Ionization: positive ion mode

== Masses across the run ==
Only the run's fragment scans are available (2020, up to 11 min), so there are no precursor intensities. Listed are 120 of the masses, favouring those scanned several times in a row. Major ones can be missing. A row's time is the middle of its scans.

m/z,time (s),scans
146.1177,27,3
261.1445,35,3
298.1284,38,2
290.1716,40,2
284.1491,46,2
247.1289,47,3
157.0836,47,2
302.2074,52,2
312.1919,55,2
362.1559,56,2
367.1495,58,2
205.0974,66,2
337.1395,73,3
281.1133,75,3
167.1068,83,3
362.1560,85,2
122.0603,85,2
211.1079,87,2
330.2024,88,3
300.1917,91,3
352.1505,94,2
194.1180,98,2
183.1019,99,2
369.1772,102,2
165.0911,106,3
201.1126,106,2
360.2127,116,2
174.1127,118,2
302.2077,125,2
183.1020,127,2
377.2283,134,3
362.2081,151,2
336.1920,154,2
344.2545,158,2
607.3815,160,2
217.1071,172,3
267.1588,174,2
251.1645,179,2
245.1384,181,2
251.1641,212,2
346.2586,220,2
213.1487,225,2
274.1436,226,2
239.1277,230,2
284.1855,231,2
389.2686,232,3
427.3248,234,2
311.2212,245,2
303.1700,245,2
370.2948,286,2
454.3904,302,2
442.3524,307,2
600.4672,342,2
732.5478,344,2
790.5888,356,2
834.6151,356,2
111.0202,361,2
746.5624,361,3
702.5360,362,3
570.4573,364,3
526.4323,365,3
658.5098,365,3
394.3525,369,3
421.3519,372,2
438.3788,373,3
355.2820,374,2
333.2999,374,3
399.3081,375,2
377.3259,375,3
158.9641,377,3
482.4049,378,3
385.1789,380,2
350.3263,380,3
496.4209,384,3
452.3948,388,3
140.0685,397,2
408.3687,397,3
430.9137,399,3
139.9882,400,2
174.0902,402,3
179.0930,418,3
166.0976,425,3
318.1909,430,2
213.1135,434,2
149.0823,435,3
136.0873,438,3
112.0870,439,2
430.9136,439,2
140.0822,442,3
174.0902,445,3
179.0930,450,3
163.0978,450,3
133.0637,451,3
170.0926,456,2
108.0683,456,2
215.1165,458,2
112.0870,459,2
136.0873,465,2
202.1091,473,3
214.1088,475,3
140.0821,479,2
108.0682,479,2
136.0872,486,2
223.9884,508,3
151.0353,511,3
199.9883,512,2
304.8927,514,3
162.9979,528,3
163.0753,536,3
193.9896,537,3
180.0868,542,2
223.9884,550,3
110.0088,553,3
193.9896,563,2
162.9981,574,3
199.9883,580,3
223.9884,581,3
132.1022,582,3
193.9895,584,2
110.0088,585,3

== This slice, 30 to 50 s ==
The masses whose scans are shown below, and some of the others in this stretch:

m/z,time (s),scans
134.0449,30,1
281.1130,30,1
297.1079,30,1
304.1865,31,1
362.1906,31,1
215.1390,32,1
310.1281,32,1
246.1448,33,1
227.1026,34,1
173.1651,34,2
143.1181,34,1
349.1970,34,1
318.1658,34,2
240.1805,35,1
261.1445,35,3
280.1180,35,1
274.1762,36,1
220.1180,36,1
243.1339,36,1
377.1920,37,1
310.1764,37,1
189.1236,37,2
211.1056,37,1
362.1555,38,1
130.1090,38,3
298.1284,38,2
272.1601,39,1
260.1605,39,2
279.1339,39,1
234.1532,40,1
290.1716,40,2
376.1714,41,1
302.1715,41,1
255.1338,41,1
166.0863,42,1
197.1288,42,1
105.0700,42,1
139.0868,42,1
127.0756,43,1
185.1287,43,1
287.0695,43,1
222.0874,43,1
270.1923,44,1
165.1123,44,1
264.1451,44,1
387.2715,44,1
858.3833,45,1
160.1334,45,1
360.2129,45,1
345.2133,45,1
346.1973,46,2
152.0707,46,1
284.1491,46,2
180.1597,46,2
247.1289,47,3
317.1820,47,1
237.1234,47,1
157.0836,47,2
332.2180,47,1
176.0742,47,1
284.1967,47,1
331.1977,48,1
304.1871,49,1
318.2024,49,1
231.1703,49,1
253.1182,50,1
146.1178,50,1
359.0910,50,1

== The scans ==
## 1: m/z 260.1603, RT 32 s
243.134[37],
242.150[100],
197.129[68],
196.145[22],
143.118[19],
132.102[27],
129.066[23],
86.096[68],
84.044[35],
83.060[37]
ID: Ion C11H22N3O4+, likely [M+H]+ of C11H21N3O4; structure open. Estimated probability 1.00. Class: Carboxylic acids and derivatives.
Ranked candidates for C11H21N3O4 [M+H]+: Gln-Ile, CCC(C)C(NC(=O)C(N)CCC(N)=O)C(=O)O (10%); Gln-Leu, CC(C)CC(NC(=O)C(N)CCC(N)=O)C(=O)O (6%); something else (84%)
Annotated peaks: 83.060: C4H7N2+; 84.044: C4H6NO+; 86.096: C5H12N+; 129.066: C5H9N2O2+; 132.102: C6H14NO2+; 143.118: C7H15N2O+; 196.145: C10H18N3O+ (loss of CH2O2 + H2O); 197.129: C10H17N2O2+ (loss of CH5NO2); 242.150: C11H20N3O3+ (loss of H2O); 243.134: C11H19N2O4+ (loss of NH3)

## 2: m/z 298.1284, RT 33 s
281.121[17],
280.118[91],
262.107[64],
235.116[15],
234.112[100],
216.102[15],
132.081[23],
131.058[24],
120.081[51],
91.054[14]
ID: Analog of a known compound (O=CC(NC(Cc1ccccc1)C(=O)O)C(O)C(O)C(O)CO); mass difference -30.0106, -CH2O. Likely C14H19NO6, observed as [M+H]+. The formula is firmer than the structure.
Annotated peaks: 91.054: C7H7+; 120.081: C8H10N+; 132.081: C9H10N+; 216.102: C13H14NO2+; 234.112: C13H16NO3+ (loss of CH2O2 + H2O); 262.107: C14H16NO4+ (loss of 2 H2O); 280.118: C14H18NO5+ (loss of H2O)

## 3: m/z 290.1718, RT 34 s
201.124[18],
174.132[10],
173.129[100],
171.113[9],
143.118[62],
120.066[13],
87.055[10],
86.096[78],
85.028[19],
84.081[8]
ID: Ion C12H24N3O5+, likely [M+H]+ of C12H23N3O5; structure open. Estimated probability 0.96. Class: Carboxylic acids and derivatives.
Ranked candidates for C12H23N3O5 [M+H]+: Leu-Ser-Ala, CC(C)CC(N)C(=O)NC(CO)C(=O)NC(C)C(=O)O (8%); Ser-Leu-Ala, CC(C)CC(NC(=O)C(N)CO)C(=O)NC(C)C(=O)O (7%); Gly-Leu-Thr, CC(C)CC(NC(=O)CN)C(=O)NC(C(=O)O)C(C)O (6%); something else (79%)
Annotated peaks: 84.081: C5H10N+; 85.028: C4H5O2+; 86.096: C5H12N+; 87.055: C3H7N2O+; 120.066: C4H10NO3+; 143.118: C7H15N2O+; 171.113: C8H15N2O2+; 173.129: C8H17N2O2+; 201.124: C9H17N2O3+ (loss of C3H7NO2)

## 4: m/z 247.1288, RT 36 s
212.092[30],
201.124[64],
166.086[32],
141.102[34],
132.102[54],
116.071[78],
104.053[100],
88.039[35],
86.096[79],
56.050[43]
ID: Ion formula C10H19N2O5+; adduct and structure open. Estimated probability 1.00. Class: Carboxylic acids and derivatives.
Annotated peaks: 56.050: C3H6N+; 86.096: C5H12N+; 88.039: C3H6NO2+; 116.071: C5H10NO2+; 132.102: C6H14NO2+; 141.102: C7H13N2O+; 166.086: C9H12NO2+; 201.124: C9H17N2O3+ (loss of CH2O2); 212.092: C10H14NO4+ (loss of H2O + NH3)

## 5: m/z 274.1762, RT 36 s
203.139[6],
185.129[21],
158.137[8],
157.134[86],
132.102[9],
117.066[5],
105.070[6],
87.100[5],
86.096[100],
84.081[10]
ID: Ion C12H24N3O4+, likely [M+H]+ of C12H23N3O4; structure open. Estimated probability 0.96. Class: Polypeptides.
Ranked candidates for C12H23N3O4 [M+H]+: Ile-Ala-Ala, CCC(C)C(N)C(=O)NC(C)C(=O)NC(C)C(=O)O (15%); Leu-Ala-Ala, CC(C)CC(N)C(=O)NC(C)C(=O)NC(C)C(=O)O (11%); something else (74%)
Annotated peaks: 84.081: C5H10N+; 86.096: C5H12N+; 105.070: C8H9+; 117.066: C4H9N2O2+; 132.102: C6H14NO2+; 157.134: C8H17N2O+; 185.129: C9H17N2O2+ (loss of C3H7NO2); 203.139: C9H19N2O3+ (loss of C3H5NO)

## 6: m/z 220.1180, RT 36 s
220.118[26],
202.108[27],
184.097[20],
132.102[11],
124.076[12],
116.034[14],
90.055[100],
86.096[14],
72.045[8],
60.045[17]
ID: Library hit: pantothenic acid; C9H17NO5; [M+H]+; N(CCC(=O)O)C(=O)C(O)C(C)(C)CO. Compound class: Organic oxygen compounds > Organooxygen compounds.
Annotated peaks: 72.045: C3H6NO+; 86.096: C5H12N+; 90.055: C3H8NO2+; 116.034: C4H6NO3+; 124.076: C7H10NO+; 184.097: C9H14NO3+ (loss of 2 H2O); 202.108: C9H16NO4+ (loss of H2O); 220.118: precursor

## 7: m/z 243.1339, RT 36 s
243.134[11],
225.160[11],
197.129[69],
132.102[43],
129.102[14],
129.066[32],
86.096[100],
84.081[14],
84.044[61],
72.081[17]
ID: Comes out with scan 1, and the two masses fit one molecule, C11H21N3O4, as [M+H]+ there and [M+H-NH3]+ here. The ion is then C11H19N2O4+.
Annotated peaks: 72.081: C4H10N+; 84.044: C4H6NO+; 84.081: C5H10N+; 86.096: C5H12N+; 129.066: C5H9N2O2+; 132.102: C6H14NO2+; 197.129: C10H17N2O2+ (loss of CH2O2); 243.134: precursor

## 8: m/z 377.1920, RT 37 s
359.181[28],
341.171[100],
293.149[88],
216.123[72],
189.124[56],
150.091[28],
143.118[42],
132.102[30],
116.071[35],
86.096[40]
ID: Ion C16H29N2O8+, likely [M+H]+ of C16H28N2O8; structure open. Estimated probability 0.93. Class: Carboxylic acids and derivatives.
Annotated peaks: 86.096: C5H12N+; 116.071: C5H10NO2+; 132.102: C6H14NO2+; 143.118: C7H15N2O+; 150.091: C9H12NO+; 189.124: C8H17N2O3+; 216.123: C10H18NO4+; 293.149: C15H21N2O4+; 341.171: C16H25N2O6+ (loss of 2 H2O); 359.181: C16H27N2O7+ (loss of H2O)

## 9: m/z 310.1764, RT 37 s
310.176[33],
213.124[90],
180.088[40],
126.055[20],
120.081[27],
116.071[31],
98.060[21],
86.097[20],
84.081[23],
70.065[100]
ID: Tentatively Pro-Pro-Pro, O=C(O)C1CCCN1C(=O)C1CCCN1C(=O)C1CCCN1 or a related isomer (C15H23N3O4, [M+H]+). Estimated probability 0.65. Class: Polypeptides.
Annotated peaks: 70.065: C4H8N+; 84.081: C5H10N+; 86.097: C5H12N+; 98.060: C5H8NO+; 116.071: C5H10NO2+; 120.081: C8H10N+; 126.055: C6H8NO2+; 213.124: C10H17N2O3+ (loss of C5H7NO); 310.176: precursor

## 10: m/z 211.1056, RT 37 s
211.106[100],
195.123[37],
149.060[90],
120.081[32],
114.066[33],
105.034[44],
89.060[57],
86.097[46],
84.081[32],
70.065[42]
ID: Ion C8H16N2NaO3+, likely [M+Na]+ of C8H16N2O3; structure open. Estimated probability 0.83. Class: Carboxylic acids and derivatives. Another ion of the same compound would help confirm this.
Annotated peaks: 70.065: C4H8N+; 84.081: C5H10N+; 86.097: C5H12N+; 89.060: C4H9O2+; 105.034: C7H5O+; 120.081: C8H10N+; 211.106: precursor

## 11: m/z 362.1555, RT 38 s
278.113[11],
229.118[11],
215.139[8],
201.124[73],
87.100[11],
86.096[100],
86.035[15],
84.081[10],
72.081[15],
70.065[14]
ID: Ion C14H24N3O8+, likely [M+H]+ of C14H23N3O8; structure open. Estimated probability 0.95.
Ranked candidates for C14H23N3O8 [M+H]+: Asp-Ile-Asp, CCC(C)C(NC(=O)C(N)CC(=O)O)C(=O)NC(CC(=O)O)C(=O)O (10%); Asp-Leu-Asp, CC(C)CC(NC(=O)C(N)CC(=O)O)C(=O)NC(CC(=O)O)C(=O)O (8%); CC(C)CC(NC(=O)CC(N)C(=O)O)C(=O)NC(CC(=O)O)C(=O)O (in silico) (4%); something else (78%)
Annotated peaks: 70.065: C4H8N+; 72.081: C4H10N+; 84.081: C5H10N+; 86.096: C5H12N+; 201.124: C9H17N2O3+; 215.139: C10H19N2O3+; 229.118: C10H17N2O4+; 278.113: C13H16N3O4+

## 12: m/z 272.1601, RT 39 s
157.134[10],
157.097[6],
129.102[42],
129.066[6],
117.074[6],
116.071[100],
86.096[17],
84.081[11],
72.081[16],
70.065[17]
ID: Elutes with scan 3, and together they fit one molecule, C12H23N3O5, as [M+H]+ there and [M+H-H2O]+ here. The ion is then C12H22N3O4+.
Annotated peaks: 70.065: C4H8N+; 72.081: C4H10N+; 84.081: C5H10N+; 86.096: C5H12N+; 116.071: C5H10NO2+; 129.102: C6H13N2O+

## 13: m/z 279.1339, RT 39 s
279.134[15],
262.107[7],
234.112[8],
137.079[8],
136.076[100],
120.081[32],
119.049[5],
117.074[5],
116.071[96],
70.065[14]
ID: [M+H]+ of tyrosyl-proline (C14H18N2O4); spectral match. NC(Cc1ccc(O)cc1)C(=O)N1CCCC1C(=O)O. Class: Organic acids and derivatives / Carboxylic acids and derivatives.
Annotated peaks: 70.065: C4H8N+ pyrrolinium (proline/pyrrolidine immonium); 116.071: C5H10NO2+; 119.049: C8H7O+; 120.081: C8H10N+ phenylalanine immonium; 136.076: C8H10NO+ tyrosine immonium; 234.112: C13H16NO3+ (loss of CH3NO); 262.107: C14H16NO4+ (loss of NH3); 279.134: precursor

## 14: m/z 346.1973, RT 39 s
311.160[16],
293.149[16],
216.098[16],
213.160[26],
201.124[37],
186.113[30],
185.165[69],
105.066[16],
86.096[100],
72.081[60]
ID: Ion C15H28N3O6+, likely [M+H]+ of C15H27N3O6; structure open. Estimated probability 0.96. Class: Polypeptides.
Ranked candidates for C15H27N3O6 [M+H]+: Val-Leu-Asp, CC(C)CC(NC(=O)C(N)C(C)C)C(=O)NC(CC(=O)O)C(=O)O (11%); Val-Ile-Asp, CCC(C)C(NC(=O)C(N)C(C)C)C(=O)NC(CC(=O)O)C(=O)O (5%); Leu-Val-Asp, CC(C)CC(N)C(=O)NC(C(=O)NC(CC(=O)O)C(=O)O)C(C)C (3%); something else (81%)
Annotated peaks: 72.081: C4H10N+; 86.096: C5H12N+; 105.066: C3H9N2O2+; 185.165: C10H21N2O+; 186.113: C9H16NO3+; 201.124: C9H17N2O3+; 213.160: C11H21N2O2+; 216.098: C8H14N3O4+; 293.149: C15H21N2O4+ (loss of 2 H2O + NH3); 311.160: C15H23N2O5+ (loss of H2O + NH3)

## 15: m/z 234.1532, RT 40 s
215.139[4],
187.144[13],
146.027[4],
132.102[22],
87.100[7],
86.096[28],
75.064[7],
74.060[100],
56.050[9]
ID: Tentatively Ile-Thr, CCC(C)C(N)C(=O)NC(C(=O)O)C(C)O or a related isomer (C10H20N2O4, [M+H]+). Estimated probability 0.50. Class: Carboxylic acids and derivatives. The selected precursor is its M+1 isotope peak.

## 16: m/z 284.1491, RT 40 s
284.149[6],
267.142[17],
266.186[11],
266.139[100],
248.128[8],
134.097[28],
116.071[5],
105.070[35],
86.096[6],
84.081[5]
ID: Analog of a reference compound (OCC(O)C(O)C(O)C(CO)NCCc1ccccc1); mass difference -2.0157, -H2. That gives C14H21NO5 ([M+H]+). The formula is firmer than the structure.
Annotated peaks: 105.070: C8H9+; 134.097: C9H12N+; 248.128: C14H18NO3+ (loss of 2 H2O); 266.139: C14H20NO4+ (loss of H2O); 284.149: precursor

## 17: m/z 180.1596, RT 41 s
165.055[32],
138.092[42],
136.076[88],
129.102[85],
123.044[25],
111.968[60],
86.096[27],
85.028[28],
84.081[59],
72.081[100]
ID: Tentative composition C8H22NO3+. Another ion of the same compound would help confirm this. Some main peaks are unassigned, so the spectrum may be mixed.

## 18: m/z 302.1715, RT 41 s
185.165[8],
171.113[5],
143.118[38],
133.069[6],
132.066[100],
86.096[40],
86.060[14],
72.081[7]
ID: Ion C13H24N3O5+, likely [M+H]+ of C13H23N3O5; structure open. Estimated probability 0.98. Class: Carboxylic acids and derivatives.
Ranked candidates for C13H23N3O5 [M+H]+: CC(C)CC(NC(=O)CN)C(=O)N1CC(O)CC1C(=O)O (27%); CCC(C)C(NC(=O)CN)C(=O)N1CC(O)CC1C(=O)O (in silico) (6%); something else (67%)
Annotated peaks: 72.081: C4H10N+; 86.060: C4H8NO+; 86.096: C5H12N+; 132.066: C5H10NO3+; 143.118: C7H15N2O+; 171.113: C8H15N2O2+; 185.165: C10H21N2O+

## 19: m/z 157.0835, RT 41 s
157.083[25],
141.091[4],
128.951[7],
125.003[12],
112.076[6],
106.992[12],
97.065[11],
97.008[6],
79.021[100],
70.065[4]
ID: Tentative composition C6H14NaO3+. A better scan would help confirm this. Some main peaks are unassigned, so the spectrum may be mixed.

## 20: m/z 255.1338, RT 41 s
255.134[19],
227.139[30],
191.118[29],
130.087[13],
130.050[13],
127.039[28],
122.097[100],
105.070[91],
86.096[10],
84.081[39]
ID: Tentative composition C12H19N2O4+. Estimated probability 0.70.
Annotated peaks: 84.081: C5H10N+; 86.096: C5H12N+; 105.070: C8H9+; 122.097: C8H12N+; 127.039: C6H7O3+; 130.050: C5H8NO3+; 130.087: C6H12NO2+; 191.118: C11H15N2O+ (loss of CH2O2 + H2O); 227.139: C11H19N2O3+ (loss of CO); 255.134: precursor

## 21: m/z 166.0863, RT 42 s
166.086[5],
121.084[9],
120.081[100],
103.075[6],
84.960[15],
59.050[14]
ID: [M+H]+ of C9H11NO2. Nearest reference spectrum Phenylalanine, NC(Cc1ccccc1)C(=O)O; the fit is partial, so an isomer is as likely. Compound class: Organic acids and derivatives > Carboxylic acids and derivatives.
Annotated peaks: 120.081: C8H10N+ (loss of CH2O2); 166.086: precursor

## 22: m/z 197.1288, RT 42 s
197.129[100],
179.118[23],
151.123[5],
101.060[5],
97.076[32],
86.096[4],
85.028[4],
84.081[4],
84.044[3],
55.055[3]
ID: Tentative composition C10H17N2O2+. Estimated probability 0.85.
Annotated peaks: 55.055: C4H7+; 84.044: C4H6NO+; 84.081: C5H10N+; 85.028: C4H5O2+; 86.096: C5H12N+; 97.076: C5H9N2+; 101.060: C5H9O2+ (loss of C5H8N2); 151.123: C9H15N2+ (loss of CH2O2); 179.118: C10H15N2O+ (loss of H2O); 197.129: precursor

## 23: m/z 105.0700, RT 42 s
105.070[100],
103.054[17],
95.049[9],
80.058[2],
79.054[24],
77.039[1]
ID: Ion formula C8H9+; adduct and structure open. May be an in-source fragment.

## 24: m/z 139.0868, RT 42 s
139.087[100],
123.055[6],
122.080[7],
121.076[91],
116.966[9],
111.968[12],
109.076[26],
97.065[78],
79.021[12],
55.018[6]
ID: Ion C7H11N2O+, likely [M+H]+ of C7H10N2O; structure open. Estimated probability 0.78.
Annotated peaks: 55.018: C3H3O+ (loss of C4H8N2); 97.065: C6H9O+ (loss of CH2N2); 109.076: C6H9N2+ (loss of CH2O); 121.076: C7H9N2+ (loss of H2O); 123.055: C6H7N2O+ (loss of CH4); 139.087: precursor

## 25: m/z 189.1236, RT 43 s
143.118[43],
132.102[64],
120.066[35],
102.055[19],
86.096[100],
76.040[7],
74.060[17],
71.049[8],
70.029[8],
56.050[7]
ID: Appears at about the same time as scan 10, and the two masses fit one molecule, C8H16N2O3, as [M+Na]+ there and [M+H]+ here. The ion is then C8H17N2O3+.
Ranked candidates for C8H16N2O3 [M+H]+: Gly-Ile, CCC(C)C(NC(=O)CN)C(=O)O (14%); Gly-Leu, CC(C)CC(NC(=O)CN)C(=O)O (7%); something else (79%)
Annotated peaks: 56.050: C3H6N+; 70.029: C3H4NO+; 71.049: C4H7O+; 74.060: C3H8NO+; 76.040: C2H6NO2+; 86.096: C5H12N+; 102.055: C4H8NO2+ (loss of C4H9NO); 120.066: C4H10NO3+ (loss of C4H7N); 132.102: C6H14NO2+ (loss of C2H3NO); 143.118: C7H15N2O+ (loss of CH2O2)

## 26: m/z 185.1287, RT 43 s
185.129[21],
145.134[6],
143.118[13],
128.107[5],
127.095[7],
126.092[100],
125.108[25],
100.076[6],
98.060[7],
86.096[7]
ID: Ion formula C9H17N2O2+; adduct and structure open. Estimated probability 0.99.
Annotated peaks: 86.096: C5H12N+ (loss of C4H5NO2); 98.060: C5H8NO+ (loss of C4H9NO); 100.076: C5H10NO+ (loss of C4H7NO); 125.108: C7H13N2+ (loss of C2H4O2); 126.092: C7H12NO+ (loss of C2H5NO); 128.107: C7H14NO+ (loss of C2H3NO); 143.118: C7H15N2O+ (loss of C2H2O); 185.129: precursor

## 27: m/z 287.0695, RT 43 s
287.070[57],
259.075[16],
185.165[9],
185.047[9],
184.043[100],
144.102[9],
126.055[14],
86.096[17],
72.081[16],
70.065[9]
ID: Tentative composition C11H15N2O5S+. Estimated probability 0.74.
Annotated peaks: 70.065: C4H8N+; 72.081: C4H10N+; 86.096: C5H12N+; 126.055: C6H8NO2+; 184.043: C8H10NO2S+; 259.075: C10H15N2O4S+ (loss of CO); 287.070: precursor

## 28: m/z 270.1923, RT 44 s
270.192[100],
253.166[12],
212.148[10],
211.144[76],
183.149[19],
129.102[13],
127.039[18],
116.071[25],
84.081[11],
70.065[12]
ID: Ion C12H24N5O2+, likely [M+H]+ of C12H23N5O2; structure open. Estimated probability 0.92. Class: Carboxylic acids and derivatives.
Ranked candidates for C12H23N5O2 [M+H]+: cyclo(L-Leu-Arg), CC(C)CC1NC(=O)C(CCCNC(=N)N)NC1=O (36%); CCC(C)C1NC(=O)C(CCCNC(=N)N)NC1=O (in silico) (8%); something else (56%)
Annotated peaks: 70.065: C4H8N+; 84.081: C5H10N+; 116.071: C5H10NO2+; 129.102: C6H13N2O+; 183.149: C10H19N2O+ (loss of C2H5N3O); 211.144: C11H19N2O2+ (loss of CH5N3); 253.166: C12H21N4O2+ (loss of NH3); 270.192: precursor

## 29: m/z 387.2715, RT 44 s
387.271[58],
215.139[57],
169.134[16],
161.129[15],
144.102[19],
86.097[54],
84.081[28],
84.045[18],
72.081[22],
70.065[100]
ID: Tentatively isoleucylvalylarginine, CCC(C)C(N)C(=O)NC(C(=O)NC(CCCN=C(N)N)C(=O)O)C(C)C or a related isomer (C17H34N6O4, [M+H]+). Estimated probability 0.50. Class: Polypeptides.
Annotated peaks: 70.065: C4H8N+; 72.081: C4H10N+; 84.045: C4H6NO+; 84.081: C5H10N+; 86.097: C5H12N+; 144.102: C7H14NO2+; 161.129: C7H17N2O2+; 169.134: C9H17N2O+; 215.139: C10H19N2O3+; 387.271: precursor

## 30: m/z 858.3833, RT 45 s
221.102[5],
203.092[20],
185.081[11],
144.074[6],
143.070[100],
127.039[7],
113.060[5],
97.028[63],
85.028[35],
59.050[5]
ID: Tentative composition C33H64NO24+. Estimated probability 0.58.
Annotated peaks: 59.050: C3H7O+; 85.028: C4H5O2+; 97.028: C5H5O2+; 113.060: C6H9O2+; 127.039: C6H7O3+; 143.070: C7H11O3+; 185.081: C9H13O4+; 203.092: C9H15O5+; 221.102: C9H17O6+

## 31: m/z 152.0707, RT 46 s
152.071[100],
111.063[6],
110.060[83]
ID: Ion formula C8H10NO2+; adduct and structure open. Estimated probability 1.00.
Annotated peaks: 110.060: C6H8NO+ (loss of C2H2O); 152.071: precursor

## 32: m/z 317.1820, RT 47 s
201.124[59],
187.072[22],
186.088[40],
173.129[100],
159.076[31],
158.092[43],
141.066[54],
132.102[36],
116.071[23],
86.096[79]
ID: Ion C13H25N4O5+, likely [M+H]+ of C13H24N4O5; structure open. Estimated probability 0.97. Class: Polypeptides.
Ranked candidates for C13H24N4O5 [M+H]+: Asn-Ala-Ile, CCC(C)C(NC(=O)C(C)NC(=O)C(N)CC(N)=O)C(=O)O (11%); Asn-Ala-Leu, CC(C)CC(NC(=O)C(C)NC(=O)C(N)CC(N)=O)C(=O)O (11%); something else (78%)
Annotated peaks: 86.096: C5H12N+; 116.071: C5H10NO2+; 132.102: C6H14NO2+; 141.066: C6H9N2O2+; 158.092: C6H12N3O2+; 159.076: C6H11N2O3+; 173.129: C8H17N2O2+; 186.088: C7H12N3O3+; 187.072: C7H11N2O4+; 201.124: C9H17N2O3+

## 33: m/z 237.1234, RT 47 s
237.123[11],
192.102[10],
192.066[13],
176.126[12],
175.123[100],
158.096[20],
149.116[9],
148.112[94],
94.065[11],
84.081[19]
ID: Ion formula C12H17N2O3+; adduct and structure open. Estimated probability 1.00.
Ranked candidates for C12H18N2O4 [M+H-H2O]+: pyrraline, NC(CCCCn1c(C=O)ccc1CO)C(=O)O (25%); something else (75%)
Annotated peaks: 84.081: C5H10N+; 94.065: C6H8N+; 148.112: C10H14N+ (loss of C2H3NO3); 158.096: C11H12N+ (loss of CH5NO3); 175.123: C11H15N2+ (loss of CH2O3); 192.066: C10H10NO3+ (loss of C2H7N); 192.102: C11H14NO2+ (loss of CH3NO); 237.123: precursor

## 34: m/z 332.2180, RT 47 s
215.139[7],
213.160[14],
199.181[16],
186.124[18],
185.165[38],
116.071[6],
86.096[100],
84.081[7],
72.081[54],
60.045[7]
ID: Ion C15H30N3O5+, likely [M+H]+ of C15H29N3O5; structure open. Estimated probability 0.97.
Ranked candidates for C15H29N3O5 [M+H]+: Leu-Val-Thr, CC(C)CC(N)C(=O)NC(C(=O)NC(C(=O)O)C(C)O)C(C)C (9%); Ile-Val-Thr, CCC(C)C(N)C(=O)NC(C(=O)NC(C(=O)O)C(C)O)C(C)C (3%); something else (88%)
Annotated peaks: 60.045: C2H6NO+; 72.081: C4H10N+; 84.081: C5H10N+; 86.096: C5H12N+; 116.071: C5H10NO2+; 185.165: C10H21N2O+; 186.124: C8H16N3O2+; 199.181: C11H23N2O+; 213.160: C11H21N2O2+; 215.139: C10H19N2O3+

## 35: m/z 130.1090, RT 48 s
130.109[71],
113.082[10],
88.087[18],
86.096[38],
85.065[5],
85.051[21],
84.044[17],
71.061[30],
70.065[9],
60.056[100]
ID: Ion C4H12N5+, likely [M+H]+ of C4H11N5; structure open. Estimated probability 0.97. Class: Organonitrogen compounds.
Annotated peaks: 71.061: C3H7N2+ (loss of CH5N3); 88.087: C3H10N3+ (loss of CH2N2); 113.082: C4H9N4+ (loss of NH3); 130.109: precursor

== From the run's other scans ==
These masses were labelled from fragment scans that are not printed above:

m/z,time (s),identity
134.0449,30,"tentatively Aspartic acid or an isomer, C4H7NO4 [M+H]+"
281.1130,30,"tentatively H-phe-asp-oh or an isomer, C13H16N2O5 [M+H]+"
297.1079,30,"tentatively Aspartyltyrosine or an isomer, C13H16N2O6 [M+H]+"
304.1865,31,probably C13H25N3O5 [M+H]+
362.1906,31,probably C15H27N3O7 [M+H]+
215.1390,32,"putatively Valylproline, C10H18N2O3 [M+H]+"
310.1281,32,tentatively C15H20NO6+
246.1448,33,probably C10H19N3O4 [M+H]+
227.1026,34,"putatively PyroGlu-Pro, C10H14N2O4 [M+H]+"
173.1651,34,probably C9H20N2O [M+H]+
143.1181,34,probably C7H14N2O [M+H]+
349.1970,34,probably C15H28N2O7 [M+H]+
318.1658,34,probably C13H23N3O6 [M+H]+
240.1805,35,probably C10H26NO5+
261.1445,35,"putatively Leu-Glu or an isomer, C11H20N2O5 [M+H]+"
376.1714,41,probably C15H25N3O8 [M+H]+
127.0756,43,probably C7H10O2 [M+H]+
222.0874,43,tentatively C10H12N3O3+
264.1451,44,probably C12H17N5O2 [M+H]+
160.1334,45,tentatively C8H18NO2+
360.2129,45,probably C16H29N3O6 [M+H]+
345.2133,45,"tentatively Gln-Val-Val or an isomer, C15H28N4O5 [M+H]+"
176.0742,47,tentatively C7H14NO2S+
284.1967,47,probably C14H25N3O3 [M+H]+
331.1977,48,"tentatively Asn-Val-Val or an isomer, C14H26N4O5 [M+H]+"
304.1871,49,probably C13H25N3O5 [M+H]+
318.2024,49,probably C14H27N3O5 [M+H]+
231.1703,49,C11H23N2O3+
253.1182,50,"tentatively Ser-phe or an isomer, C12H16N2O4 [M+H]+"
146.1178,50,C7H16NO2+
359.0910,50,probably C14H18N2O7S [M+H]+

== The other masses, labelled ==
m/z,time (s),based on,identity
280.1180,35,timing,probably [M+H-H2O]+ of the molecule that gives 298.1284 (C14H19NO6)
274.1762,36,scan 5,probably C12H23N3O4 [M+H]+
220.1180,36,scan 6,"putatively pantothenic acid, C9H17NO5 [M+H]+"
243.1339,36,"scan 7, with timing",probably [M+H-NH3]+ of the molecule that gives 260.1605 (C11H21N3O4)
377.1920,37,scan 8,probably C16H28N2O8 [M+H]+
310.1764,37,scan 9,"tentatively Pro-Pro-Pro or an isomer, C15H23N3O4 [M+H]+"
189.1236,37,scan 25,probably C8H16N2O3 [M+H]+
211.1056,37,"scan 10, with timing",probably [M+Na]+ of the molecule that gives 189.1236 (C8H16N2O3)
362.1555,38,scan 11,probably C14H23N3O8 [M+H]+
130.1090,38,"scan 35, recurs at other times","probably C4H11N5 [M+H]+ (perhaps background, or a peak's tail)"
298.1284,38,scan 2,probably C14H19NO6 [M+H]+
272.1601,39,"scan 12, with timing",probably [M+H-H2O]+ of the molecule that gives 290.1716 (C12H23N3O5)
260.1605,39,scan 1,probably C11H21N3O4 [M+H]+
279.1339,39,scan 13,"putatively tyrosyl-proline, C14H18N2O4 [M+H]+"
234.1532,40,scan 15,perhaps an isotope peak of C10H21N2O4+
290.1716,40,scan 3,probably C12H23N3O5 [M+H]+
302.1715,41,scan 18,probably C13H23N3O5 [M+H]+
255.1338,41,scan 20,tentatively C12H19N2O4+
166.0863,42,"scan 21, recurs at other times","tentatively Phenylalanine or an isomer, C9H11NO2 [M+H]+ (perhaps background, or a peak's tail)"
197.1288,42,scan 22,tentatively C10H17N2O2+
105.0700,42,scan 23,probably C8H9+
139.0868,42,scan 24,probably C7H10N2O [M+H]+
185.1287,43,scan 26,C9H17N2O2+
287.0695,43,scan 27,tentatively C11H15N2O5S+
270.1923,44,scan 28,probably C12H23N5O2 [M+H]+
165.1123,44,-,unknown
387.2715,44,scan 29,"tentatively isoleucylvalylarginine or an isomer, C17H34N6O4 [M+H]+"
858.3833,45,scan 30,tentatively C33H64NO24+
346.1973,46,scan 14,probably C15H27N3O6 [M+H]+
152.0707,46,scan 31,C8H10NO2+
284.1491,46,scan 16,probably C14H21NO5 [M+H]+
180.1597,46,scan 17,tentatively C8H22NO3+ (the spectrum may be mixed)
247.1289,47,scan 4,C10H19N2O5+
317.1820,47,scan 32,probably C13H24N4O5 [M+H]+
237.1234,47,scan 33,C12H17N2O3+
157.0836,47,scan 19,tentatively C6H14NaO3+ (the spectrum may be mixed)
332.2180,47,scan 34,probably C15H29N3O5 [M+H]+

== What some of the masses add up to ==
- At 37 s, 2 masses probably come from one molecule, C8H16N2O3: 189.1236 [M+H]+ and 211.1056 [M+Na]+.
- At 38 s, 2 masses probably come from one molecule, C14H19NO6: 298.1284 [M+H]+ and 280.1180 [M+H-H2O]+.
- At 39 s, 2 masses probably come from one molecule, C11H21N3O4: 260.1605 [M+H]+ and 243.1339 [M+H-NH3]+.
- At 40 s, 2 masses probably come from one molecule, C12H23N3O5: 290.1716 [M+H]+ and 272.1601 [M+H-H2O]+.